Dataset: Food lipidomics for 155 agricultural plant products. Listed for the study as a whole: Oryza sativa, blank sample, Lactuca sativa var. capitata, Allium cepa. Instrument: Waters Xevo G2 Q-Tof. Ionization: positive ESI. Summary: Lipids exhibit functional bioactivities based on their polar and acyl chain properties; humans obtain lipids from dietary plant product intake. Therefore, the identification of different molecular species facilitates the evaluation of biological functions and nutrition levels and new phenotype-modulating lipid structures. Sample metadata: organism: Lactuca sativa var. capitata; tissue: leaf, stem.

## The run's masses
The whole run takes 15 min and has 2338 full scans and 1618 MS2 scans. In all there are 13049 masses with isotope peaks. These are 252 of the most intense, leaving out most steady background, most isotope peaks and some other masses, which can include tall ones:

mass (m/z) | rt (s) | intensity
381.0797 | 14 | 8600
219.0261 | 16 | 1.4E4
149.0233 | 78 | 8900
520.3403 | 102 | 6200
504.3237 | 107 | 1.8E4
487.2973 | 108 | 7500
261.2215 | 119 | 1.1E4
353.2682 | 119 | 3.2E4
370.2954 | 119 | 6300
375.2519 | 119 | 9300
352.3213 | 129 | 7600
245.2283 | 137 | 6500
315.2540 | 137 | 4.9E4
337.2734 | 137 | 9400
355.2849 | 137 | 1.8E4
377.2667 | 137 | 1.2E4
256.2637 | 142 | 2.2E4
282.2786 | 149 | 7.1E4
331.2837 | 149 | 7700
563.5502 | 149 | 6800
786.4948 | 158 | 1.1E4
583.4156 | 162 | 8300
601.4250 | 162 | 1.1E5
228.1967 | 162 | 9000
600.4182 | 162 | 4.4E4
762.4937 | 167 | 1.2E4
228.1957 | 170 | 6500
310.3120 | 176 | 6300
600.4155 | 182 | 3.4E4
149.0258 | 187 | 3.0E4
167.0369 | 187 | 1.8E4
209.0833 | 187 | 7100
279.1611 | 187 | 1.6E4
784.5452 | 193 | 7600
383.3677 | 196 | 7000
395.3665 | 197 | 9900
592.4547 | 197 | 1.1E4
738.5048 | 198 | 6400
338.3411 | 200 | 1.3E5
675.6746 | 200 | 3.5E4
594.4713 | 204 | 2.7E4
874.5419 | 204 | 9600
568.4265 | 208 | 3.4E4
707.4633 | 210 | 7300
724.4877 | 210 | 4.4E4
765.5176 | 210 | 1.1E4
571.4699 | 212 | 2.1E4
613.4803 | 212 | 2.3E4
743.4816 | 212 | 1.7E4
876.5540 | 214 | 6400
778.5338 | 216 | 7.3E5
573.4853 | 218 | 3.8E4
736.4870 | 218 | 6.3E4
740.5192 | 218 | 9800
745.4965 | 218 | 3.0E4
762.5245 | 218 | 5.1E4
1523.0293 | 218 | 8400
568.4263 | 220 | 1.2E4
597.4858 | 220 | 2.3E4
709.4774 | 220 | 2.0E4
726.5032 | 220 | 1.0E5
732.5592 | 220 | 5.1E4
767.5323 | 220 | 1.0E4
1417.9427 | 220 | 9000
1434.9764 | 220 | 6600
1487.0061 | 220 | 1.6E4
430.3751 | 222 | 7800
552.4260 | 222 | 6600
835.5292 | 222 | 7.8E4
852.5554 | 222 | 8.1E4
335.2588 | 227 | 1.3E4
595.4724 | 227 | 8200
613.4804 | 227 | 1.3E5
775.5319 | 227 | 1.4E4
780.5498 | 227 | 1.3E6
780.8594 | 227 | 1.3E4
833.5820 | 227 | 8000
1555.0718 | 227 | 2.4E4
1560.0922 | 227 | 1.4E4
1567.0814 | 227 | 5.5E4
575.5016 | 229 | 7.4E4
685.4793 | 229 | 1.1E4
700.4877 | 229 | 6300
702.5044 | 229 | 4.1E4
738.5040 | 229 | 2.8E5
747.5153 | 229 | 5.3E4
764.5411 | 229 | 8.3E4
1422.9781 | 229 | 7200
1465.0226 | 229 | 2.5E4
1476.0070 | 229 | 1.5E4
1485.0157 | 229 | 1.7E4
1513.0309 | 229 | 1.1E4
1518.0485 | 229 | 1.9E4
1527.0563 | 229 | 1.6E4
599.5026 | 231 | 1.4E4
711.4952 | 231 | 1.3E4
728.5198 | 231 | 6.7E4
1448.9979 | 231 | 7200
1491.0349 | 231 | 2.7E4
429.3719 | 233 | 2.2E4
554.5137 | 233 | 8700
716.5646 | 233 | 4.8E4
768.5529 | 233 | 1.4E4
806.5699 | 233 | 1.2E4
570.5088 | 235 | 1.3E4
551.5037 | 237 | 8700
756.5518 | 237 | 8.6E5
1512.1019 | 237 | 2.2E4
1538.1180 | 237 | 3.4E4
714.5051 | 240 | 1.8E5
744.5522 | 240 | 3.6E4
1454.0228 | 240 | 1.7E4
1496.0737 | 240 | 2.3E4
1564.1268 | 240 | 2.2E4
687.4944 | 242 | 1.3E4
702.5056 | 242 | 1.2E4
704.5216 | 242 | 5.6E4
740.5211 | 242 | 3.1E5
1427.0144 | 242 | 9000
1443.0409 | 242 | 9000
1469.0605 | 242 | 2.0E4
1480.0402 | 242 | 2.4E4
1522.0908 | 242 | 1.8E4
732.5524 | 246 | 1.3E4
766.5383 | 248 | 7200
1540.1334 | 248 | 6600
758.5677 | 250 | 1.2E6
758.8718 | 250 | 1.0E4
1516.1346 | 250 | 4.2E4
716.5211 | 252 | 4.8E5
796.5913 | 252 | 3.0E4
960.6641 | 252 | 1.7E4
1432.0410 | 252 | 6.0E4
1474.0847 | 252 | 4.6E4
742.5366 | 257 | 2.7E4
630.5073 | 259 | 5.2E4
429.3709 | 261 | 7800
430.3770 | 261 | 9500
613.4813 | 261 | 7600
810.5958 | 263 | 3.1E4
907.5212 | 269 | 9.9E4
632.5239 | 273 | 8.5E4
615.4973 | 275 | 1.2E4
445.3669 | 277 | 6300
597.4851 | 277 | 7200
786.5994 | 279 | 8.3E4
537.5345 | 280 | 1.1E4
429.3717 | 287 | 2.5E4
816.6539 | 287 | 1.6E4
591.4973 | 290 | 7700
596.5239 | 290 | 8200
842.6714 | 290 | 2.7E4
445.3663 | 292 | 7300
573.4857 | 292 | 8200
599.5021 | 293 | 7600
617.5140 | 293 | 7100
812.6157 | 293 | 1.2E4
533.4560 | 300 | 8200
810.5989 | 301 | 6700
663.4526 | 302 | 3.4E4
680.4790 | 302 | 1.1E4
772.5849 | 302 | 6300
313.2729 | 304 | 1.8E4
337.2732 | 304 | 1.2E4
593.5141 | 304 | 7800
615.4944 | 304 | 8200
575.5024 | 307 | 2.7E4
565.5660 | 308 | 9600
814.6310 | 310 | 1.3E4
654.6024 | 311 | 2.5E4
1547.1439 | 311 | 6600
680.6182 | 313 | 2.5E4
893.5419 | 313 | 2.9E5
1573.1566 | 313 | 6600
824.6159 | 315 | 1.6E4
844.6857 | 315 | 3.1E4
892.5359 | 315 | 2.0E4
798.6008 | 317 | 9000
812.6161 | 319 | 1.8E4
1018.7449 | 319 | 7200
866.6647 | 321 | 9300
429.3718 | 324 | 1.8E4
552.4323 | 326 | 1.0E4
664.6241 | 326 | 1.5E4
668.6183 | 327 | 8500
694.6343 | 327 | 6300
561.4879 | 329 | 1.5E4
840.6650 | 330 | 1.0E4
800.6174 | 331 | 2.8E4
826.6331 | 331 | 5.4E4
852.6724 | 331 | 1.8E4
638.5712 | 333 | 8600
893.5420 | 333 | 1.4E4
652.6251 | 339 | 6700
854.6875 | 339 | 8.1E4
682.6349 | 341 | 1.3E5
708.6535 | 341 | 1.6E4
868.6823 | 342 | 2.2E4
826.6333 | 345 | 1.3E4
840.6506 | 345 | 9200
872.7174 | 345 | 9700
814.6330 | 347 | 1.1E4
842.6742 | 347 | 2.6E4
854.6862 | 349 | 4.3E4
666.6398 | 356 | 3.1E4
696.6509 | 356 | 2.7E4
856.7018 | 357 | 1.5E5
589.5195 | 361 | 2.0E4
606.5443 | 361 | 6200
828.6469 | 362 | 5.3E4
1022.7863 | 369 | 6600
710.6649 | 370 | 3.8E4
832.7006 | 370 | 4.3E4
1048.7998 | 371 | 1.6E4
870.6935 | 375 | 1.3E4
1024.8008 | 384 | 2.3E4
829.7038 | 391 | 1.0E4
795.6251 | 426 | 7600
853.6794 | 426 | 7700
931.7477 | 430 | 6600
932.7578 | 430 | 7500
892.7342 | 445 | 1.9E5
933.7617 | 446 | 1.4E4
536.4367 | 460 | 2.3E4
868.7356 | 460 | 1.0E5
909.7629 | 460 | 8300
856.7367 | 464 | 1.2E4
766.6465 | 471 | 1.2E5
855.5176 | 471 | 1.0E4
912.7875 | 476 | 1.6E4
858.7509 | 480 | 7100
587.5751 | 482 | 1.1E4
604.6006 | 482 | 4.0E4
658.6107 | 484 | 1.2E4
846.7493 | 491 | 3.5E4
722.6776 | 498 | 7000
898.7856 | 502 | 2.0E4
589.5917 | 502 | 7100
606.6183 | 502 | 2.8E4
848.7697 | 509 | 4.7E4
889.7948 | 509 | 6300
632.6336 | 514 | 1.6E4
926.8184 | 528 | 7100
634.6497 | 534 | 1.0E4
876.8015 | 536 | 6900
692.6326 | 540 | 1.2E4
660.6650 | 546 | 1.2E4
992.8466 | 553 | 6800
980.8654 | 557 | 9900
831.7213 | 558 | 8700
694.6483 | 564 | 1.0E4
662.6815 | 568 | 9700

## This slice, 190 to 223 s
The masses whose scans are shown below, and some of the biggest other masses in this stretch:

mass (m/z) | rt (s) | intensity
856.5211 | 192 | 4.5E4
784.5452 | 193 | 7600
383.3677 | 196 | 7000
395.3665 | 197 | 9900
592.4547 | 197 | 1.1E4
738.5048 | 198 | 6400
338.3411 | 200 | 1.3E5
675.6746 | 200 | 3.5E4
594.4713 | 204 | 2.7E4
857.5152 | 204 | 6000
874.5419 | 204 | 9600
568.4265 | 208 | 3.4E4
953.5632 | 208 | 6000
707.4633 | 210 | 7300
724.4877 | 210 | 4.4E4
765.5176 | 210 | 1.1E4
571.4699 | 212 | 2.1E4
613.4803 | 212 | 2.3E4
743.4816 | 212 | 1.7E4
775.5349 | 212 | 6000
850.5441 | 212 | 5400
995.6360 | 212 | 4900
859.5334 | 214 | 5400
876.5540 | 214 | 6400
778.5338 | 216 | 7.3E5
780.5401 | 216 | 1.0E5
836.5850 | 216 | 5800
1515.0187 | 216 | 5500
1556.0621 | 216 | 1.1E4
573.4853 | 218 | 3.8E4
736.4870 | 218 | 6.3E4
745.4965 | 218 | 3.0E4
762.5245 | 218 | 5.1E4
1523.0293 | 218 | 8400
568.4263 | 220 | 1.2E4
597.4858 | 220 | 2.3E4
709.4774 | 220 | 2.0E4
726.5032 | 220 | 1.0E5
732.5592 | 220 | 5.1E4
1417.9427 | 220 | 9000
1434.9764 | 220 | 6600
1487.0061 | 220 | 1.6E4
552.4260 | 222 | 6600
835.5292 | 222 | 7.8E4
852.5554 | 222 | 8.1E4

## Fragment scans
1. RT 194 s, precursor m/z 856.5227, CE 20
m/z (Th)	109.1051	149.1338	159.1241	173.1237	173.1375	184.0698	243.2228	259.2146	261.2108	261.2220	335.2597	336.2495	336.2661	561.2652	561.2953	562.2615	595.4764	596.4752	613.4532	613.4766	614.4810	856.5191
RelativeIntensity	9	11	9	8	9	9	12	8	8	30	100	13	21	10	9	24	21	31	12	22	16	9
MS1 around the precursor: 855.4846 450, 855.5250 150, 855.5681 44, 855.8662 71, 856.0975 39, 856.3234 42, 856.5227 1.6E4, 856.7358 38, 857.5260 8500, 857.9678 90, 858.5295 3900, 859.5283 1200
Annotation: Level 4: C45H78NO12S+.
Peaks:
261.2220 C18H29O+
336.2661 C21H36O3+•
561.2953 C24H49O12S+
596.4752 C31H66NO9+
613.4532 C31H65O11+
856.5191 C45H78NO12S+ precursor

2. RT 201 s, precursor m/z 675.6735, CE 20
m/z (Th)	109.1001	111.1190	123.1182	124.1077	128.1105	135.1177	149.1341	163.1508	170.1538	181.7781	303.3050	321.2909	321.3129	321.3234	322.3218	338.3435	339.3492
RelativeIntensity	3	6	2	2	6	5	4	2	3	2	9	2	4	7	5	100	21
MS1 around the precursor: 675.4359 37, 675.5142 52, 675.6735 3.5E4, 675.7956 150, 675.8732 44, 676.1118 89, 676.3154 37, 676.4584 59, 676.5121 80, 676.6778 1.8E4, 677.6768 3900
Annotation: Composition C44H87N2O2+; not identified further. Class: Fatty Acyls.
Peaks:
135.1177 C10H15+
303.3050 C22H39+
338.3435 C22H44NO+

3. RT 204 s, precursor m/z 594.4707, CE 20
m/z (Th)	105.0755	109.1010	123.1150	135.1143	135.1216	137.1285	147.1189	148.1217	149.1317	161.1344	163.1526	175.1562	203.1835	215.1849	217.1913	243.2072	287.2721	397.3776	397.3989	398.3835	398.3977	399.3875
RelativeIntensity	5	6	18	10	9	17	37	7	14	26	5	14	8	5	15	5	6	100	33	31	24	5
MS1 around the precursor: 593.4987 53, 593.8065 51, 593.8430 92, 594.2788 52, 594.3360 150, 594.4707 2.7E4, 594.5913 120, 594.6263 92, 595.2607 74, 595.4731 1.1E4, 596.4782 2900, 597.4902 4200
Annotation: Composition C35H64NO6+; not identified further. A better scan would help confirm this.

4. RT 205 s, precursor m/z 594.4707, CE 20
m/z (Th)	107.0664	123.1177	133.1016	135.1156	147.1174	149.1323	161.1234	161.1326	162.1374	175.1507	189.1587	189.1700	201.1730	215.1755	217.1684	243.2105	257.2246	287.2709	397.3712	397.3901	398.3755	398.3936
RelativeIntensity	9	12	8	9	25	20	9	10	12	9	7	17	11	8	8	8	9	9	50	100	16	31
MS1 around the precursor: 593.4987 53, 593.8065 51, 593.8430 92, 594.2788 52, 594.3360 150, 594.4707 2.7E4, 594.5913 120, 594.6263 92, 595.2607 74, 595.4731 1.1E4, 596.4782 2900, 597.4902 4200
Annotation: Composition C35H64NO6+; not identified further.
Peaks:
123.1177 C9H15+
133.1016 C10H13+
147.1174 C11H15+
149.1323 C11H17+
161.1326 C12H17+
243.2105 C18H27+
397.3712 C28H47N+•

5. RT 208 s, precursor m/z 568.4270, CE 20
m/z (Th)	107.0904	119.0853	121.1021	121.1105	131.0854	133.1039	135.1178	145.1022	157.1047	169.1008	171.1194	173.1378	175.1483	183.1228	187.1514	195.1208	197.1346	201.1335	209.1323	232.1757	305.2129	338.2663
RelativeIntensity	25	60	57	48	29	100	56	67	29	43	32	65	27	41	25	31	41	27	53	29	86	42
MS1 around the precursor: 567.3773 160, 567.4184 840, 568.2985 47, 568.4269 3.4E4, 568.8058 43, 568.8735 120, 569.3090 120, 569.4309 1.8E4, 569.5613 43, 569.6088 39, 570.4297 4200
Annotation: By mass alone: 169.1008 C13H13+, 131.0854 C10H11+, 119.0853 C9H11+.

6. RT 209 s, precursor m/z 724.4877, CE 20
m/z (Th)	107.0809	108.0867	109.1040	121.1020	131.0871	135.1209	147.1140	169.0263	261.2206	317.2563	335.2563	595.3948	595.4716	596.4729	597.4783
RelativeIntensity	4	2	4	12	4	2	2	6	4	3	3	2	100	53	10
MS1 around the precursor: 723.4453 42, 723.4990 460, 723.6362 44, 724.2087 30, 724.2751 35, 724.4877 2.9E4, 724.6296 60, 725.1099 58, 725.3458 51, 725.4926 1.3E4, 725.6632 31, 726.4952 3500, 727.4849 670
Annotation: Composition C40H71NO8P+; not identified further. Class: Glycerophospholipids.
Peaks:
121.1020 C9H13+
169.0263 C4H10O5P+

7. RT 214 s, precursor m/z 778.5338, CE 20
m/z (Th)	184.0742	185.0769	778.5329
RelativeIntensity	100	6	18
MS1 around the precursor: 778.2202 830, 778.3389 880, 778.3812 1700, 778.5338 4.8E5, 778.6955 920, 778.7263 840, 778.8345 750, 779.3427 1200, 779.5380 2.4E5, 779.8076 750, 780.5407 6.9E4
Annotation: Ion C44H77NO8P+, likely [M+H]+ of C44H76NO8P; structure open. Class: Glycerophospholipids.
Peaks:
184.0742 C5H15NO4P+
778.5329 C44H77NO8P+ precursor

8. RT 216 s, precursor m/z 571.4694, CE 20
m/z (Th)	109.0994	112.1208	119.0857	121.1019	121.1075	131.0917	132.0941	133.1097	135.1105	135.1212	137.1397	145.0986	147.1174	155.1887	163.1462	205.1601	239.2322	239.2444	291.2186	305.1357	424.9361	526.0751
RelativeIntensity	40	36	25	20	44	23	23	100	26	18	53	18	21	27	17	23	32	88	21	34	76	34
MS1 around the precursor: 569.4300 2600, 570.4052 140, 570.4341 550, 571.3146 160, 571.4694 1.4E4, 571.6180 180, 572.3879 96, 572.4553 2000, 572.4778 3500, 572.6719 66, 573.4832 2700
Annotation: Tentative composition C37H63O4+. A better scan would help confirm this. Some main peaks are unassigned, so the spectrum may be mixed.

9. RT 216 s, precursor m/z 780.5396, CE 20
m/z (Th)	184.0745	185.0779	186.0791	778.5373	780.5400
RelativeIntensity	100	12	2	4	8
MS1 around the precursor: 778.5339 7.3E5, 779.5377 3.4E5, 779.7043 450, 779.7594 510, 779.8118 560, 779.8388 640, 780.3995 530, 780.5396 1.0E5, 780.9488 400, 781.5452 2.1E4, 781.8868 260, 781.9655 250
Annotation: Composition C44H77NO8P+; not identified further. The selected precursor is its M+2 isotope peak.

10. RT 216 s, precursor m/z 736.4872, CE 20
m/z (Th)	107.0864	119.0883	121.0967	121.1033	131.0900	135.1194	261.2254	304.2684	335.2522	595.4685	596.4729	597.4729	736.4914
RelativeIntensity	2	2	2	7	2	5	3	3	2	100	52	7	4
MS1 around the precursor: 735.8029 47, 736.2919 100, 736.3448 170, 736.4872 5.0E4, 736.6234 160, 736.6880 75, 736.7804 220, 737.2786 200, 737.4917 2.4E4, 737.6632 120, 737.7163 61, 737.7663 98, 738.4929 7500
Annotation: Level 3: PE 36:6 | C41H70NO8P | [M+H]+. Only the total of carbons and double bonds is known.

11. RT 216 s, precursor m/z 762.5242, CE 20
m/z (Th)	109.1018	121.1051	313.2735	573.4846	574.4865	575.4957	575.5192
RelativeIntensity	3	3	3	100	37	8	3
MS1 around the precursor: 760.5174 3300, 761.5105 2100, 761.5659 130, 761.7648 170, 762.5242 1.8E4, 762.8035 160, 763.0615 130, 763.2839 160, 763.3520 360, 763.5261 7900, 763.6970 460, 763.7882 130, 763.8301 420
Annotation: Fragments are those of a phosphatidylglycerol (or its isomer BMP). Mass fits PG 34:3, C40H73O10P, as [M+NH4]+. Only the total of carbons and double bonds is known.

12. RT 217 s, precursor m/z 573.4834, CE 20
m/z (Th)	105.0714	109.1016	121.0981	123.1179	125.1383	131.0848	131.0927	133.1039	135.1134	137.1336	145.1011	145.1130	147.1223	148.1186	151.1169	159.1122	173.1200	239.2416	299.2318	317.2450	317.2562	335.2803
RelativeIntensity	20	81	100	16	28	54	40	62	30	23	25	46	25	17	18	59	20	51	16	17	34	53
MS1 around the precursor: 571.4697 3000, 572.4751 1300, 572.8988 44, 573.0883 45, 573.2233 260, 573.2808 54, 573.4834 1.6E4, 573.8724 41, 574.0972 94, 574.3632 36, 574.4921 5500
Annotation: By mass alone: 145.1011 C11H13+, 131.0848 C10H11+, 109.1016 C8H13+.

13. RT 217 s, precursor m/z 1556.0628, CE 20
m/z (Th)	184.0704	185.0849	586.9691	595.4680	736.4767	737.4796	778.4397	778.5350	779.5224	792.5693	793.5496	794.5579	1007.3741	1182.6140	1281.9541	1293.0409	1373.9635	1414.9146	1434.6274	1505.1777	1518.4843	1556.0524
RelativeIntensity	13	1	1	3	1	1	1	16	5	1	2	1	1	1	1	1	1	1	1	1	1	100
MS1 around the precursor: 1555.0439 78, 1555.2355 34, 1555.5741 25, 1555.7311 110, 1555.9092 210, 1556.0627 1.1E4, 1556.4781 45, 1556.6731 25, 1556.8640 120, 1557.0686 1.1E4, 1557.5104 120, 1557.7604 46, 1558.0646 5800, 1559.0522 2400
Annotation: Comes out with scan 7, and together they fit one molecule, C44H76NO8P, as [M+H]+ there and [2M+H]+ here. So this ion is probably C88H153N2O16P2+.

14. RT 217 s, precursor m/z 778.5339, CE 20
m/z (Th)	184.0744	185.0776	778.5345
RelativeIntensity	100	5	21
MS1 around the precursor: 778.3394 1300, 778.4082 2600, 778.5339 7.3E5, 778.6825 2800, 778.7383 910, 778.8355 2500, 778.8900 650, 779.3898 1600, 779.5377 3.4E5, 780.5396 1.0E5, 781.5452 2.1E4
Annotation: phosphatidylcholine; PC 36:6; C44H76NO8P; [M+H]+.

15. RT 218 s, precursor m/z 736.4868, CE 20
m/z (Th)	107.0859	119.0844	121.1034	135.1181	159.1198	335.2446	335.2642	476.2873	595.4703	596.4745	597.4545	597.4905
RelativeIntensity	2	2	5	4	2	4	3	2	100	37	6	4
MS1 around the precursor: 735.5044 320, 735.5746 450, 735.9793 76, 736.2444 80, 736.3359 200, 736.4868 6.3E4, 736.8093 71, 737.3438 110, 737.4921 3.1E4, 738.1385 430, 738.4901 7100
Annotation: PE 36:6, C41H70NO8P, [M+H]+; phosphatidylethanolamine by its class-specific fragments. Sum composition; the individual chains are not resolved.
Peaks:
597.4545 C38H61O5+
597.4905 C39H65O4+

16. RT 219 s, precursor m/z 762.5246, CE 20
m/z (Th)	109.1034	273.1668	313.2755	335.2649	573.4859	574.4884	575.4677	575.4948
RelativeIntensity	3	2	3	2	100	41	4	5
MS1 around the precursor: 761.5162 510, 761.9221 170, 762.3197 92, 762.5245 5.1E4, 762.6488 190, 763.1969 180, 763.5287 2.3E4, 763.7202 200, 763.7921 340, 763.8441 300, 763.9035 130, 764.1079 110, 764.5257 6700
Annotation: phosphatidylglycerol (or its isomer BMP); PG 34:3; C40H73O10P; [M+NH4]+. Only the total of carbons and double bonds is known.
Peaks:
573.4859 C37H65O4+

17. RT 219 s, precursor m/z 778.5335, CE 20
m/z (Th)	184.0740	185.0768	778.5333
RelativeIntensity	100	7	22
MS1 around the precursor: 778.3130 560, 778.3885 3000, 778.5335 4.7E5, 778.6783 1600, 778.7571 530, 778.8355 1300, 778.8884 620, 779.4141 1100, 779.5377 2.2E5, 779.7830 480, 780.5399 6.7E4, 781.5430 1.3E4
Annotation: Ion C44H77NO8P+, likely [M+H]+ of C44H76NO8P; structure open. Class: Glycerophospholipids.
Peaks:
184.0740 C5H15NO4P+
778.5333 C44H77NO8P+ precursor

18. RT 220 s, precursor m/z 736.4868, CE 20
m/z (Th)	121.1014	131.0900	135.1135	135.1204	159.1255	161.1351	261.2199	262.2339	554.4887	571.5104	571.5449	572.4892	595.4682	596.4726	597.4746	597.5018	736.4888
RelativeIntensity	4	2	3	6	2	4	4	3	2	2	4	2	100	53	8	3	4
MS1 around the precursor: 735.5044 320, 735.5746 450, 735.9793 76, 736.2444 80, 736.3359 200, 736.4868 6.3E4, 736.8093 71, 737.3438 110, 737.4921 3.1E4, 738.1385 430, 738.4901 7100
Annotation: Lipid: PE 36:6 (C41H70NO8P, [M+H]+). Only the total of carbons and double bonds is known.
Peaks:
571.5449 C39H71O2+
736.4888 C41H71NO8P+ precursor

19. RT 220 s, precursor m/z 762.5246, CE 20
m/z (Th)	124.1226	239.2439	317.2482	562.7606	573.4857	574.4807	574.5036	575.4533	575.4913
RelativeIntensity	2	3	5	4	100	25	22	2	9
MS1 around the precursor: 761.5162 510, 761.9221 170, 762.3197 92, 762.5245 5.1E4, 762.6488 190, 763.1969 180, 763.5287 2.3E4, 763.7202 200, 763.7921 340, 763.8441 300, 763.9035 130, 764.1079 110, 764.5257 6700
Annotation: Composition C40H77NO10P+; not identified further. Class: Glycerophospholipids.
Peaks:
317.2482 C21H33O2+
573.4857 C37H65O4+
574.5036 C33H68NO6+

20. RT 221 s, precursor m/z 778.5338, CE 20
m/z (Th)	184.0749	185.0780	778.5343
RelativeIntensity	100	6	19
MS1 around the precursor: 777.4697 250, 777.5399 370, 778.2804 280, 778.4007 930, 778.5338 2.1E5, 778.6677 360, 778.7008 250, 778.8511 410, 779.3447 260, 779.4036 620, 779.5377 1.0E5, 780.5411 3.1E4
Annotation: Ion C44H77NO8P+, likely [M+H]+ of C44H76NO8P; structure open.
Peaks:
184.0749 C12H10NO+
778.5343 C44H77NO8P+ precursor

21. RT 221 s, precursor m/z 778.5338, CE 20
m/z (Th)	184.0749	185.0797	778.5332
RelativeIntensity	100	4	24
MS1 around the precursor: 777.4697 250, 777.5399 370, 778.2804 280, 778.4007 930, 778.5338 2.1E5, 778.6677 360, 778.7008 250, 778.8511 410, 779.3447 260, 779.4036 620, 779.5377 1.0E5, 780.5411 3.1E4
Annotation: Ion C44H77NO8P+, likely [M+H]+ of C44H76NO8P; structure open. Class: Glycerophospholipids.
Peaks:
184.0749 C12H10NO+
778.5332 C44H77NO8P+ precursor

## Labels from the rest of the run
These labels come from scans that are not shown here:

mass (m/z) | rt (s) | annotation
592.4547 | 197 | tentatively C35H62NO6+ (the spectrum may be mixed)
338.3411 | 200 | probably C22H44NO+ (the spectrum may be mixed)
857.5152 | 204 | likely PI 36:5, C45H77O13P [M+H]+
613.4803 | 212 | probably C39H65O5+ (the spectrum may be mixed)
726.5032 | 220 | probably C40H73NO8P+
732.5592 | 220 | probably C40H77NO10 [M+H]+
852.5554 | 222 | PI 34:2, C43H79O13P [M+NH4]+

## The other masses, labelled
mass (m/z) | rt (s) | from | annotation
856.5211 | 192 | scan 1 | C45H78NO12S+
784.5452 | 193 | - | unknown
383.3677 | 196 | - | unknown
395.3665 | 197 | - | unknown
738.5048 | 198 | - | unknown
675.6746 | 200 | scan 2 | C44H87N2O2+
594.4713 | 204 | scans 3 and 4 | probably C35H64NO6+
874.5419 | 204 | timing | probably [M+NH4]+ of the molecule that gives 857.5152 (likely PI 36:5)
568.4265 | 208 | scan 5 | unknown
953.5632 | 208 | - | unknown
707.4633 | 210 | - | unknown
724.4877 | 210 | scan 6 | C40H71NO8P+
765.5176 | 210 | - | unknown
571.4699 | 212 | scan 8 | tentatively C37H63O4+ (the spectrum may be mixed)
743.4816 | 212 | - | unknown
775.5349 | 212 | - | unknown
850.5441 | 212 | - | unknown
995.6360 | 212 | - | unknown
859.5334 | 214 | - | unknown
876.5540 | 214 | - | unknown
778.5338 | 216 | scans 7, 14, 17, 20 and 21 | PC 36:6, C44H76NO8P [M+H]+
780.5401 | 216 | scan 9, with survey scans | probably an isotope peak of 778.5338
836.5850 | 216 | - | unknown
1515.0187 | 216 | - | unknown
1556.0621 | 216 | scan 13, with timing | probably [2M+H]+ of the molecule that gives 778.5338 (PC 36:6)
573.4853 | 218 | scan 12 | unknown
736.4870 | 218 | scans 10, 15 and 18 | PE 36:6, C41H70NO8P [M+H]+
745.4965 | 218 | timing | probably [M+H]+ of the molecule that gives 762.5245 (PG 34:3 or its isomer BMP)
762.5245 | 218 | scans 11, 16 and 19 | PG 34:3 or its isomer BMP, C40H73O10P [M+NH4]+
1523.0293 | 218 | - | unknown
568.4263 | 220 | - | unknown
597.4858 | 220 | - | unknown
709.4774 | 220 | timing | probably [M+H]+ of the molecule that gives 726.5032 (C40H69O8P)
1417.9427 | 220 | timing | probably [2M+H]+ of the molecule that gives 726.5032 (C40H69O8P)
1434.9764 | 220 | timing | probably [2M+NH4]+ of the molecule that gives 726.5032 (C40H69O8P)
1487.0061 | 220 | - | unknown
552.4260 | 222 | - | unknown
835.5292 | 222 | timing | probably [M+H]+ of the molecule that gives 852.5554 (PI 34:2)

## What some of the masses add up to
- At 204 s, 2 masses probably come from one molecule, likely PI 36:5 (C45H77O13P): 857.5152 [M+H]+ and 874.5419 [M+NH4]+.
- At 216 s, 2 masses probably come from one molecule, PC 36:6 (C44H76NO8P): 778.5338 [M+H]+ and 1556.0621 [2M+H]+.
- At 218 s, 2 masses probably come from one molecule, PG 34:3 or its isomer BMP (C40H73O10P): 762.5245 [M+NH4]+ and 745.4965 [M+H]+.
- At 220 s, 4 masses probably come from one molecule, C40H69O8P: 726.5032 [M+NH4]+, 709.4774 [M+H]+, 1417.9427 [2M+H]+ and 1434.9764 [2M+NH4]+.
- At 222 s, 2 masses probably come from one molecule, PI 34:2 (C43H79O13P): 852.5554 [M+NH4]+ and 835.5292 [M+H]+.